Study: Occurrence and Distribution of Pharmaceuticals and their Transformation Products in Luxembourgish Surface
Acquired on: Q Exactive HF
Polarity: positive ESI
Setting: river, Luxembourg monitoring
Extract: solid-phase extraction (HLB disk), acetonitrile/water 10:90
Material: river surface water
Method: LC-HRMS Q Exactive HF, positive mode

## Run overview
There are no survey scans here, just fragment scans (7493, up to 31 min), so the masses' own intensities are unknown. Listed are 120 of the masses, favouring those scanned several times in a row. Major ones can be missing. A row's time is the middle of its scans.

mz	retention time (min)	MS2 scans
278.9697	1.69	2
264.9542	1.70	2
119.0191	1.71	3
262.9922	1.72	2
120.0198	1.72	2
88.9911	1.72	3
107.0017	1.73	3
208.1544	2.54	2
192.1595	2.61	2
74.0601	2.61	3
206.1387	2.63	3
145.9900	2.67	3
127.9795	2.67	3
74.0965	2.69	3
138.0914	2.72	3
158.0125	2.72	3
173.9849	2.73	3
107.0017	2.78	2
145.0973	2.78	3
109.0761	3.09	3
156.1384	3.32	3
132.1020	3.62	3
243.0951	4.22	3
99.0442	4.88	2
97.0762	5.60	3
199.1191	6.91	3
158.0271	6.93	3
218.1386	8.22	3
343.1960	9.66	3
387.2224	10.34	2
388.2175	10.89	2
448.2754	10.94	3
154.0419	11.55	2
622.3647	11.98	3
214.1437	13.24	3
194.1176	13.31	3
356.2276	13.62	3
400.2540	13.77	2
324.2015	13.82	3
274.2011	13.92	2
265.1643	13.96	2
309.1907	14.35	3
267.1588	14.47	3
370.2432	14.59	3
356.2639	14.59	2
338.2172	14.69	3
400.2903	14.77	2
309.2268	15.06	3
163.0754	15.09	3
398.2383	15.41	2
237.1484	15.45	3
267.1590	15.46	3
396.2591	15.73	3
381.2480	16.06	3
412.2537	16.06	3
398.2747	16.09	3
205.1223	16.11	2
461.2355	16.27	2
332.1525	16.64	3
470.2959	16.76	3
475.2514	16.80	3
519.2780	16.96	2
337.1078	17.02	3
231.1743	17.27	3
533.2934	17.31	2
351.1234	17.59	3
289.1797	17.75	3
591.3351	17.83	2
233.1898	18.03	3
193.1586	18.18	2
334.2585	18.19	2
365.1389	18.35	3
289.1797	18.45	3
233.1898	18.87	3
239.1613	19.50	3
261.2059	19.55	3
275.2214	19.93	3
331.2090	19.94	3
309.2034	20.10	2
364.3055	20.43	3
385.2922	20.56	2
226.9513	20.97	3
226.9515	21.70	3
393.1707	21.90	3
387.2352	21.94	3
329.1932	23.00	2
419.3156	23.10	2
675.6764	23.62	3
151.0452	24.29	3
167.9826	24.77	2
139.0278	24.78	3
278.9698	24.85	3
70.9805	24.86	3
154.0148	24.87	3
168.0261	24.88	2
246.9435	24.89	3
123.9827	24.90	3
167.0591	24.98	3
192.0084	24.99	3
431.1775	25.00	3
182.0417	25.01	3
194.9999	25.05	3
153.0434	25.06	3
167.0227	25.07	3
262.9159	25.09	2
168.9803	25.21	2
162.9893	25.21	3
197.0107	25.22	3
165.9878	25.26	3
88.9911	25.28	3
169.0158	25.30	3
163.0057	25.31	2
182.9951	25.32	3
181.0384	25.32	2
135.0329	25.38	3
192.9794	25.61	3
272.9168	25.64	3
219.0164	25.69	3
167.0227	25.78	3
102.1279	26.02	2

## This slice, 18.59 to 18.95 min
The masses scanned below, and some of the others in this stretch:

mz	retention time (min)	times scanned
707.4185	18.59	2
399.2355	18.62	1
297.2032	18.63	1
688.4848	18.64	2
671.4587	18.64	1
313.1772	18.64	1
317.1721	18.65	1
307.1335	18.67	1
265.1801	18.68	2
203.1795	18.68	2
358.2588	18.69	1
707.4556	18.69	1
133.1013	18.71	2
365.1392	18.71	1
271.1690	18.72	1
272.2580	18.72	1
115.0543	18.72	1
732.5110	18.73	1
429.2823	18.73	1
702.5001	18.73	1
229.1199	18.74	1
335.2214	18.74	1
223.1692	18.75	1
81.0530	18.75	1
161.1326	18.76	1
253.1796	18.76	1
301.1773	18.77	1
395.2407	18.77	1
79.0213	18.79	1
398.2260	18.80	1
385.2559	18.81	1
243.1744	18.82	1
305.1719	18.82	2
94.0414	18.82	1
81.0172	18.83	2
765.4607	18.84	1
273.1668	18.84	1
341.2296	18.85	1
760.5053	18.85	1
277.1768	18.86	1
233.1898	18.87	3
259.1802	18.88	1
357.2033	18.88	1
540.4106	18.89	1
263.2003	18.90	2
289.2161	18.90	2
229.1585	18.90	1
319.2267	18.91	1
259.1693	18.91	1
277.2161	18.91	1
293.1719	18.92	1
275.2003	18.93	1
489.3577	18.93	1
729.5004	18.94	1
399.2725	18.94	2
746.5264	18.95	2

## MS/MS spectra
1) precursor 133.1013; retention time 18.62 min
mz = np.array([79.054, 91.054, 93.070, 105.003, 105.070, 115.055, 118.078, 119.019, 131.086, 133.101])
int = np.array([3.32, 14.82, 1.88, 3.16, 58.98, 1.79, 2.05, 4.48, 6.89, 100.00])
Composition C10H13+; not identified further. Estimated probability 1.00.
Peak formulas, by exact mass:
- 79.054 C6H7+ (loss of C4H6)
- 91.054 C7H7+ (loss of C3H6)
- 105.070 C8H9+ (loss of C2H4)
- 133.101 C10H13+ precursor

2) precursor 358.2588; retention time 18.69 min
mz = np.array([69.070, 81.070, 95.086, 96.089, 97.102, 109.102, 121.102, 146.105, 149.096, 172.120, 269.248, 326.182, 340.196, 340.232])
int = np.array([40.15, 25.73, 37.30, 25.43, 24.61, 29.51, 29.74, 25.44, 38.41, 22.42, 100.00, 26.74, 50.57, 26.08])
Best ion formula, uncertain: C19H36NO5+. Estimated probability 0.73.
Peak formulas, by exact mass:
- 69.070 C5H9+
- 81.070 C6H9+
- 95.086 C7H11+
- 97.102 C7H13+
- 109.102 C8H13+
- 121.102 C9H13+
- 149.096 C10H13O+
- 269.248 C17H33O2+ (loss of C2H3NO3)

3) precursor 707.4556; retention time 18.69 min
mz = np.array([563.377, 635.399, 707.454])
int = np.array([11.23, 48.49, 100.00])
C34H68NaO13+; most likely C34H68O13 as [M+Na]+. No structure assigned. This ion alone may not settle the call. Estimated probability 0.77.

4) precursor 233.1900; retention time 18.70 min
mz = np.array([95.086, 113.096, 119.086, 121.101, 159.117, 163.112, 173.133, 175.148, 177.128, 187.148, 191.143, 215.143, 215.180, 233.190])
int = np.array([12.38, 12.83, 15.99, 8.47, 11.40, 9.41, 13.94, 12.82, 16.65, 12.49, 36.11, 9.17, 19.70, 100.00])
Composition C16H25O+; not identified further. Estimated probability 1.00.
Peak formulas, by exact mass:
- 95.086 C7H11+ (loss of C9H14O)
- 113.096 C7H13O+ (loss of C9H12)
- 119.086 C9H11+ (loss of C7H14O)
- 121.101 C9H13+ (loss of C7H12O)
- 159.117 C12H15+ (loss of C4H10O)
- 163.112 C11H15O+ (loss of C5H10)
- 173.133 C13H17+ (loss of C3H8O)
- 175.148 C13H19+ (loss of C3H6O)
- 177.128 C12H17O+ (loss of C4H8)
- 187.148 C14H19+ (loss of C2H6O)
- 191.143 C13H19O+ (loss of C3H6)
- 215.180 C16H23+ (loss of H2O)
- 233.190 C16H25O+ precursor

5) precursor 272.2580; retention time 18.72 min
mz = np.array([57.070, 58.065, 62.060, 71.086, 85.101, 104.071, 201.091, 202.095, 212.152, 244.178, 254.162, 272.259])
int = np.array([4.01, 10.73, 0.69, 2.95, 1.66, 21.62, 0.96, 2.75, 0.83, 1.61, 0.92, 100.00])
Likely 2-(Dodecyldimethylammonio)acetate, CCCCCCCCCCCC[N+](C)(C)CC(=O)[O-] or a close isomer (C16H33NO2, [M+H]+). Estimated probability 0.81. Likely class: Carboxylic acids and derivatives.
Peak formulas, by exact mass:
- 57.070 C4H9+
- 58.065 C3H8N+
- 71.086 C5H11+
- 85.101 C6H13+ (loss of C10H21NO2)
- 104.071 C4H10NO2+ (loss of C12H24)
- 272.259 C16H34NO2+ precursor

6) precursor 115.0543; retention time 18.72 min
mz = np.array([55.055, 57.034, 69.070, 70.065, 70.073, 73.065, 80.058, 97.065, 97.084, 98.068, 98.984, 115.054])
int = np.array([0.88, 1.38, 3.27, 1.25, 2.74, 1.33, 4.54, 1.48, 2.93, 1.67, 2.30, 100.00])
No annotation.

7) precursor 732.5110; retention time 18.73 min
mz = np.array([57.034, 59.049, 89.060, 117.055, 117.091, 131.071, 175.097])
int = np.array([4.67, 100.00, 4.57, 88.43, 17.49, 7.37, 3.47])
Best ion formula, uncertain: C35H74NO14+. Estimated probability 0.57.
Chance of each structure for C35H70O14 [M+NH4]+:
- 0.10 CC(O)COC(C)COC(C)COC(C)COC(C)COC(C)COC(C)COC(C)COC(C)COC(C)COC(C)COCC(=O)O (in silico)
- 0.90 not listed
Peak formulas, by exact mass:
- 57.034 C3H5O+
- 59.049 C3H7O+
- 89.060 C4H9O2+
- 117.055 C5H9O3+
- 117.091 C6H13O2+
- 131.071 C6H11O3+

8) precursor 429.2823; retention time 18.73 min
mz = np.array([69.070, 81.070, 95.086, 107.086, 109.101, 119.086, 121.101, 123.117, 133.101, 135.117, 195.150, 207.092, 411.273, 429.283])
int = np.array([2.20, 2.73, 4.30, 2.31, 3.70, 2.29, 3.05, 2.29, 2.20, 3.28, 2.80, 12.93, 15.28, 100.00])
Precursor loses H2O to 411.273. Small ions: 135.117 C10H15+, 133.101 C10H13+, 123.117 C9H15+, 121.101 C9H13+, 119.086 C9H11+, 109.101 C8H13+, 107.086 C8H11+, 95.086 C7H11+, 81.070 C6H9+, 69.070 C5H9+.

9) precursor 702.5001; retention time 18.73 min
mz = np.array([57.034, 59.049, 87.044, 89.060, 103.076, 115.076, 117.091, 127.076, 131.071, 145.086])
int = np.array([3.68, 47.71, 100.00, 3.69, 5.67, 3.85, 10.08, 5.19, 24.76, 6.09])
Elutes with scan 3, and the two masses fit one molecule, C34H68O13, as [M+Na]+ there and [M+NH4]+ here. That would make the ion C34H72NO13+.
Peak formulas, by exact mass:
- 59.049 C3H7O+
- 87.044 C4H7O2+
- 103.076 C5H11O2+
- 117.091 C6H13O2+
- 127.076 C7H11O2+
- 131.071 C6H11O3+
- 145.086 C7H13O3+

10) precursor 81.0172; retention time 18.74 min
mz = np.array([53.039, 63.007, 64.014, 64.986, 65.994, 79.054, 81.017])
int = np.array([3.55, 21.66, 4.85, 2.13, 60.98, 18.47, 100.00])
Precursor loses H2O to 63.007.

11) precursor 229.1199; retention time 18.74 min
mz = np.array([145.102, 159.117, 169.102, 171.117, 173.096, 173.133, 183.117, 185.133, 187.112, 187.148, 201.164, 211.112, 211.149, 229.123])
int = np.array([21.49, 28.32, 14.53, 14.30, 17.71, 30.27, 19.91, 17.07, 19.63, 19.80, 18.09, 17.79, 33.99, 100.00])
Small ions: 173.133 C13H17+, 159.117 C12H15+, 145.102 C11H13+.

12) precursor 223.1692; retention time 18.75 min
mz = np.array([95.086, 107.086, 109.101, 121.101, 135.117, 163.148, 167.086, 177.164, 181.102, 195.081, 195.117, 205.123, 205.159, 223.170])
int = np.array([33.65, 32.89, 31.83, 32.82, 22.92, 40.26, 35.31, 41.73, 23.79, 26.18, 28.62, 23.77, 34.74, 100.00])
Composition C14H23O2+; not identified further. Estimated probability 1.00.
Peak formulas, by exact mass:
- 95.086 C7H11+ (loss of C7H12O2)
- 107.086 C8H11+ (loss of C6H12O2)
- 109.101 C8H13+ (loss of C6H10O2)
- 121.101 C9H13+ (loss of C5H10O2)
- 135.117 C10H15+ (loss of C4H8O2)
- 163.148 C12H19+ (loss of C2H4O2)
- 177.164 C13H21+ (loss of CH2O2)
- 205.159 C14H21O+ (loss of H2O)
- 223.170 C14H23O2+ precursor

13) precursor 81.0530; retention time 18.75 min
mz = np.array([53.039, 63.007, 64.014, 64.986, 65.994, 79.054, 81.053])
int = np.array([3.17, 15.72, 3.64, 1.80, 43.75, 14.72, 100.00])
Best ion formula, uncertain: C5H6N+. The selected precursor is its M+1 isotope peak.

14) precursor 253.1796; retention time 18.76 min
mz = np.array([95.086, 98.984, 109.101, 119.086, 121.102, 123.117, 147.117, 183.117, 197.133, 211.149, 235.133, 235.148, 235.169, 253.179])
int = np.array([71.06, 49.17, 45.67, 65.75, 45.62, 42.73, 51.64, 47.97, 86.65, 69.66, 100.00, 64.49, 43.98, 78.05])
C15H25O3+; most likely C15H24O3 as [M+H]+. No structure assigned. Estimated probability 0.75.
Peak formulas, by exact mass:
- 95.086 C7H11+ (loss of C8H14O3)
- 109.101 C8H13+ (loss of C7H12O3)
- 119.086 C9H11+ (loss of C6H14O3)
- 121.102 C9H13+ (loss of C6H12O3)
- 123.117 C9H15+ (loss of C6H10O3)
- 147.117 C11H15+ (loss of C4H10O3)
- 183.117 C14H15+
- 235.169 C15H23O2+ (loss of H2O)
- 253.179 C15H25O3+ precursor

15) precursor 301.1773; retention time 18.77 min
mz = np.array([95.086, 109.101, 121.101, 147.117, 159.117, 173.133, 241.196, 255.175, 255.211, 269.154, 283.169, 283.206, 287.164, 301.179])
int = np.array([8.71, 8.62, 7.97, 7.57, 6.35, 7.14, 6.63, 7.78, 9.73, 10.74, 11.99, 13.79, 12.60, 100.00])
Small ions: 173.133 C13H17+, 159.117 C12H15+, 147.117 C11H15+, 121.101 C9H13+, 109.101 C8H13+, 95.086 C7H11+.

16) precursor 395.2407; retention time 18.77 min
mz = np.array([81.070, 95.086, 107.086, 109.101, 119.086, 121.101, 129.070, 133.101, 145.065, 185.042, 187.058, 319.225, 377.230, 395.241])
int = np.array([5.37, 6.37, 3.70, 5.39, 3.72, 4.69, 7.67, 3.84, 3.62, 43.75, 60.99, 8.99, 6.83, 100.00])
Precursor loses H2O to 377.230. Small ions: 133.101 C10H13+, 129.070 C10H9+, 121.101 C9H13+, 119.086 C9H11+, 109.101 C8H13+, 107.086 C8H11+, 95.086 C7H11+, 81.070 C6H9+. Tentative formulas, best first: C20H36NaO6+, score 0.24; C26H35OS+, score 0.17.

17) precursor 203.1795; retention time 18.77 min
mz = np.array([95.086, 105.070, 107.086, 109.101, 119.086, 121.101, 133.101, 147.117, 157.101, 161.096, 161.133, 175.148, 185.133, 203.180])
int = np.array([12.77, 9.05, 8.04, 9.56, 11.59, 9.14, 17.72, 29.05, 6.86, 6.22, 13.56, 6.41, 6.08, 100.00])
Composition C15H23+; not identified further. Estimated probability 1.00.
Peak formulas, by exact mass:
- 95.086 C7H11+ (loss of C8H12)
- 105.070 C8H9+ (loss of C7H14)
- 107.086 C8H11+ (loss of C7H12)
- 109.101 C8H13+ (loss of C7H10)
- 119.086 C9H11+ (loss of C6H12)
- 121.101 C9H13+ (loss of C6H10)
- 133.101 C10H13+ (loss of C5H10)
- 147.117 C11H15+ (loss of C4H8)
- 161.133 C12H17+ (loss of C3H6)
- 175.148 C13H19+ (loss of C2H4)
- 203.180 C15H23+ precursor

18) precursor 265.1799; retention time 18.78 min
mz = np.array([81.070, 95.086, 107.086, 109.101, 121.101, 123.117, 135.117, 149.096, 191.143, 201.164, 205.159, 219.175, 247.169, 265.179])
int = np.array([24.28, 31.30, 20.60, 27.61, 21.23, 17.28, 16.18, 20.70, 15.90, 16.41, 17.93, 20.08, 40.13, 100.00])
Composition C16H25O3+; not identified further. Estimated probability 0.98.
Peak formulas, by exact mass:
- 81.070 C6H9+ (loss of C10H16O3)
- 95.086 C7H11+ (loss of C9H14O3)
- 107.086 C8H11+ (loss of C8H14O3)
- 109.101 C8H13+ (loss of C8H12O3)
- 121.101 C9H13+ (loss of C7H12O3)
- 123.117 C9H15+ (loss of C7H10O3)
- 135.117 C10H15+ (loss of C6H10O3)
- 149.096 C10H13O+ (loss of C6H12O2)
- 191.143 C13H19O+ (loss of C3H6O2)
- 201.164 C15H21+ (loss of CH2O2 + H2O)
- 205.159 C14H21O+ (loss of C2H4O2)
- 219.175 C15H23O+ (loss of CH2O2)
- 247.169 C16H23O2+ (loss of H2O)
- 265.179 C16H25O3+ precursor

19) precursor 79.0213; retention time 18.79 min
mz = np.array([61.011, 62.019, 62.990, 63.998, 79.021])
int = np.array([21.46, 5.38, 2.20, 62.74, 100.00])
Dimethyl sulfoxide, C[S+](C)[O-]; C2H6OS, [M+H]+. No standard was run. Estimated probability 0.90.
Chance of each structure for C2H6OS [M+H]+:
- 0.90 Dimethyl sulfoxide, C[S+](C)[O-]
- 0.10 not listed
Peak formulas, by exact mass:
- 61.011 C2H5S+ (loss of H2O)
- 79.021 C2H7OS+ precursor

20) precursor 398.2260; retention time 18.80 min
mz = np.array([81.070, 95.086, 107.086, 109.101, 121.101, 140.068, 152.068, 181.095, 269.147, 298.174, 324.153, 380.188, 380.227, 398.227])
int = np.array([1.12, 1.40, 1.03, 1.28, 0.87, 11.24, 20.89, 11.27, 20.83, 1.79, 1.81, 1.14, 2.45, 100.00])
Small ions: 109.101 C8H13+, 95.086 C7H11+, 81.070 C6H9+.

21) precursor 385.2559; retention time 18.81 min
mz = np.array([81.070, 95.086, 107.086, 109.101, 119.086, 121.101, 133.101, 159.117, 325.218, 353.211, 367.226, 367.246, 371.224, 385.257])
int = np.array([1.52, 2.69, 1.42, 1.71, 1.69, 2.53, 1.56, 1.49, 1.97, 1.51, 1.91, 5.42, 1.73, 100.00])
C19H38NaO6+; most likely C19H38O6 as [M+Na]+. No structure assigned. Estimated probability 0.78.
Peak formulas, by exact mass:
- 81.070 C6H9+
- 95.086 C7H11+
- 107.086 C8H11+
- 109.101 C8H13+
- 119.086 C9H11+
- 121.101 C9H13+
- 133.101 C10H13+
- 159.117 C12H15+
- 367.246 C19H36NaO5+ (loss of H2O)
- 385.257 C19H38NaO6+ precursor

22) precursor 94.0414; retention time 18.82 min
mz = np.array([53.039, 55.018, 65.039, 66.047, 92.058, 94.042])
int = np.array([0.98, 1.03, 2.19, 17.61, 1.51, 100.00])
Precursor loses CO to 66.047. Small ions: 65.039 C5H5+, 55.018 C3H3O+, 53.039 C4H5+.

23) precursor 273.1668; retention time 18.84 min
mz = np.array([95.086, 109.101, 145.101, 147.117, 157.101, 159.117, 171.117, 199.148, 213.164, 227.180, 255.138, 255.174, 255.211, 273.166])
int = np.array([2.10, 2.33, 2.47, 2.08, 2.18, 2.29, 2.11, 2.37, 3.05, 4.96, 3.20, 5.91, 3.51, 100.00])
Small ions: 171.117 C13H15+, 159.117 C12H15+, 157.101 C12H13+, 147.117 C11H15+, 145.101 C11H13+, 109.101 C8H13+, 95.086 C7H11+.

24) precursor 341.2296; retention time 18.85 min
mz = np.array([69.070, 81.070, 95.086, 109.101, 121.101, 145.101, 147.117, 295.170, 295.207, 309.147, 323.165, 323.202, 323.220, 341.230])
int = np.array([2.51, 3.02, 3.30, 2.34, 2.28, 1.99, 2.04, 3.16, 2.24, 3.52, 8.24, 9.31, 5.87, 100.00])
Precursor loses H2O to 323.220. Small ions: 147.117 C11H15+, 145.101 C11H13+, 121.101 C9H13+, 109.101 C8H13+, 95.086 C7H11+, 81.070 C6H9+, 69.070 C5H9+.

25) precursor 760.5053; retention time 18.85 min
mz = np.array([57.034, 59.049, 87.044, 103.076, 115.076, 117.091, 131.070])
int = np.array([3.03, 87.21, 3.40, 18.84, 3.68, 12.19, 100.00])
Small ions: 131.070 C6H11O3+, 117.091 C6H13O2+, 103.076 C5H11O2+, 59.049 C3H7O+.

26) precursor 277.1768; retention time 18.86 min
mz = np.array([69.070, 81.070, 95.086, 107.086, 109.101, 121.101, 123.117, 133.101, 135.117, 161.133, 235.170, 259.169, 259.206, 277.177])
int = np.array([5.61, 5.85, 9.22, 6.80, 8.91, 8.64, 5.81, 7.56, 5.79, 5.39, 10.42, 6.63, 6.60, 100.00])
C15H26NaO3+; most likely C15H26O3 as [M+Na]+. No structure assigned. This scan alone may not settle the call. Estimated probability 0.89.
Peak formulas, by exact mass:
- 69.070 C5H9+
- 81.070 C6H9+ (loss of C9H17NaO3)
- 95.086 C7H11+ (loss of C8H15NaO3)
- 107.086 C8H11+ (loss of C7H15NaO3)
- 109.101 C8H13+ (loss of C7H13NaO3)
- 121.101 C9H13+ (loss of C6H13NaO3)
- 123.117 C9H15+ (loss of C6H11NaO3)
- 133.101 C10H13+
- 135.117 C10H15+ (loss of C5H11NaO3)
- 161.133 C12H17+
- 235.170 C15H23O2+
- 277.177 C15H26NaO3+ precursor

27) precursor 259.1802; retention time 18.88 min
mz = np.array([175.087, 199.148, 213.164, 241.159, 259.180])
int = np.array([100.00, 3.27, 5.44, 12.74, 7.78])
C16H23N2O+; most likely C16H22N2O as [M+H]+. No structure assigned. Estimated probability 0.88.
Chance of each structure for C16H22N2O [M+H]+:
- 0.16 CCC(C)C(C)Nc1cc(OC)cc2cccnc12 (in silico)
- 0.11 N-hexan-2-yl-6-methoxyquinolin-8-amine, CCCCC(C)Nc1cc(OC)cc2cccnc12
- 0.73 not listed
Peak formulas, by exact mass:
- 175.087 C10H11N2O+ (loss of C6H12)
- 259.180 C16H23N2O+ precursor

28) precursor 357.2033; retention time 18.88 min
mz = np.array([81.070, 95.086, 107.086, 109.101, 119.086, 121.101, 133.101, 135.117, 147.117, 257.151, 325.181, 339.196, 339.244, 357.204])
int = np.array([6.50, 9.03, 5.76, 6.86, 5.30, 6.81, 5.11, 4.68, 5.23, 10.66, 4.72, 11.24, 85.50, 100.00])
C20H30NaO4+; most likely C20H30O4 as [M+Na]+. No structure assigned.

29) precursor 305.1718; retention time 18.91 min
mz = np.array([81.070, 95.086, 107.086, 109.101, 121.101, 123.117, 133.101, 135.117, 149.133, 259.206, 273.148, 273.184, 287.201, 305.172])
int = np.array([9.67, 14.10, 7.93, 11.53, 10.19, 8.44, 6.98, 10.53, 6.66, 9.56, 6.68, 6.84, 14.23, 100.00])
Best ion formula, uncertain: C16H26NaO4+. Estimated probability 0.59.
Peak formulas, by exact mass:
- 81.070 C6H9+
- 95.086 C7H11+
- 107.086 C8H11+ (loss of C8H15NaO4)
- 109.101 C8H13+ (loss of C8H13NaO4)
- 121.101 C9H13+ (loss of C7H13NaO4)
- 123.117 C9H15+ (loss of C7H11NaO4)
- 133.101 C10H13+ (loss of C6H13NaO4)
- 135.117 C10H15+ (loss of C6H11NaO4)
- 149.133 C11H17+ (loss of C5H9NaO4)
- 305.172 C16H26NaO4+ precursor

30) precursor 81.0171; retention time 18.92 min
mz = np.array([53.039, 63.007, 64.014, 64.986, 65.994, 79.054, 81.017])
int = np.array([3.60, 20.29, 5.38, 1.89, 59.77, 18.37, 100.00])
Precursor loses H2O to 63.007.

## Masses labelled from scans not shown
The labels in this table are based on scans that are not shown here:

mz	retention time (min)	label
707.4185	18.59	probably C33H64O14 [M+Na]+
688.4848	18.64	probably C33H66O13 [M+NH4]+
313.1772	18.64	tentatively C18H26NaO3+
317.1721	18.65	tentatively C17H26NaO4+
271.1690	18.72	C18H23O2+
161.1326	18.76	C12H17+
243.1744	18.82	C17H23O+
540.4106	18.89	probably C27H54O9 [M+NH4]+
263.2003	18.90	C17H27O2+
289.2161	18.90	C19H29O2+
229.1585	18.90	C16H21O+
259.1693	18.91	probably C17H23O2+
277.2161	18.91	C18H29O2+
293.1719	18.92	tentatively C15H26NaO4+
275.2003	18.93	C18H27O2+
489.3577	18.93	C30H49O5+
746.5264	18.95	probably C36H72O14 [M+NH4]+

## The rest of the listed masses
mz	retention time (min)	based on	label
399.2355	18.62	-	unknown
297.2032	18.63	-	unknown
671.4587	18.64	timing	probably [M+H]+ of the molecule that gives 688.4848 (C33H66O13)
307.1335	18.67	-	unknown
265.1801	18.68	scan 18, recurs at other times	C16H25O3+ (perhaps background, or a peak's tail)
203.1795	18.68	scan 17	C15H23+
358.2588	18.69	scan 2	tentatively C19H36NO5+
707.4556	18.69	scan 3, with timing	probably [M+Na]+ of the molecule that gives 702.5001 (C34H68O13)
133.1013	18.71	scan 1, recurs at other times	C10H13+ (perhaps background, or a peak's tail)
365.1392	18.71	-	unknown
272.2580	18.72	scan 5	likely 2-(Dodecyldimethylammonio)acetate or an isomer, C16H33NO2 [M+H]+, usually a lab contaminant
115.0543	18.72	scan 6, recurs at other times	unknown (perhaps background, or a peak's tail)
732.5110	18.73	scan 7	tentatively C35H74NO14+
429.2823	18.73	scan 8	unknown
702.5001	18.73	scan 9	probably C34H68O13 [M+NH4]+
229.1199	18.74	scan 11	unknown
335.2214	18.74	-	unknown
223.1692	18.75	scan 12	C14H23O2+
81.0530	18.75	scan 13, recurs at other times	perhaps an isotope peak of C5H6N+ (perhaps background, or a peak's tail)
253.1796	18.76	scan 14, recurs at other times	probably C15H24O3 [M+H]+ (perhaps background, or a peak's tail)
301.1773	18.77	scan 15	unknown
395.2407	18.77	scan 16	unknown
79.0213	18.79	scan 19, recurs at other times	Dimethyl sulfoxide, C2H6OS [M+H]+, usually a lab contaminant (perhaps background, or a peak's tail)
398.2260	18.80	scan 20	unknown
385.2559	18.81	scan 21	probably C19H38O6 [M+Na]+
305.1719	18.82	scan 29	tentatively C16H26NaO4+
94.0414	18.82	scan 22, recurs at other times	unknown (perhaps background, or a peak's tail)
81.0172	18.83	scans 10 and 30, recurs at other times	unknown (perhaps background, or a peak's tail)
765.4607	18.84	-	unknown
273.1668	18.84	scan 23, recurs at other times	unknown (perhaps background, or a peak's tail)
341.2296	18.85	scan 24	unknown
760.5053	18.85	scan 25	unknown
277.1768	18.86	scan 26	probably C15H26O3 [M+Na]+
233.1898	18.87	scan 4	C16H25O+
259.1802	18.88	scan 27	probably C16H22N2O [M+H]+
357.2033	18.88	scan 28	probably C20H30O4 [M+Na]+
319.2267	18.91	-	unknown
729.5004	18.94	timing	probably [M+H]+ of the molecule that gives 746.5264 (C36H72O14)
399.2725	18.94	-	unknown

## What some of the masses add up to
- At 18.64 min, 2 masses probably come from one molecule, C33H66O13: 688.4848 [M+NH4]+ and 671.4587 [M+H]+.
- At 18.73 min, 2 masses probably come from one molecule, C34H68O13: 702.5001 [M+NH4]+ and 707.4556 [M+Na]+.
- At 18.95 min, 2 masses probably come from one molecule, C36H72O14: 746.5264 [M+NH4]+ and 729.5004 [M+H]+.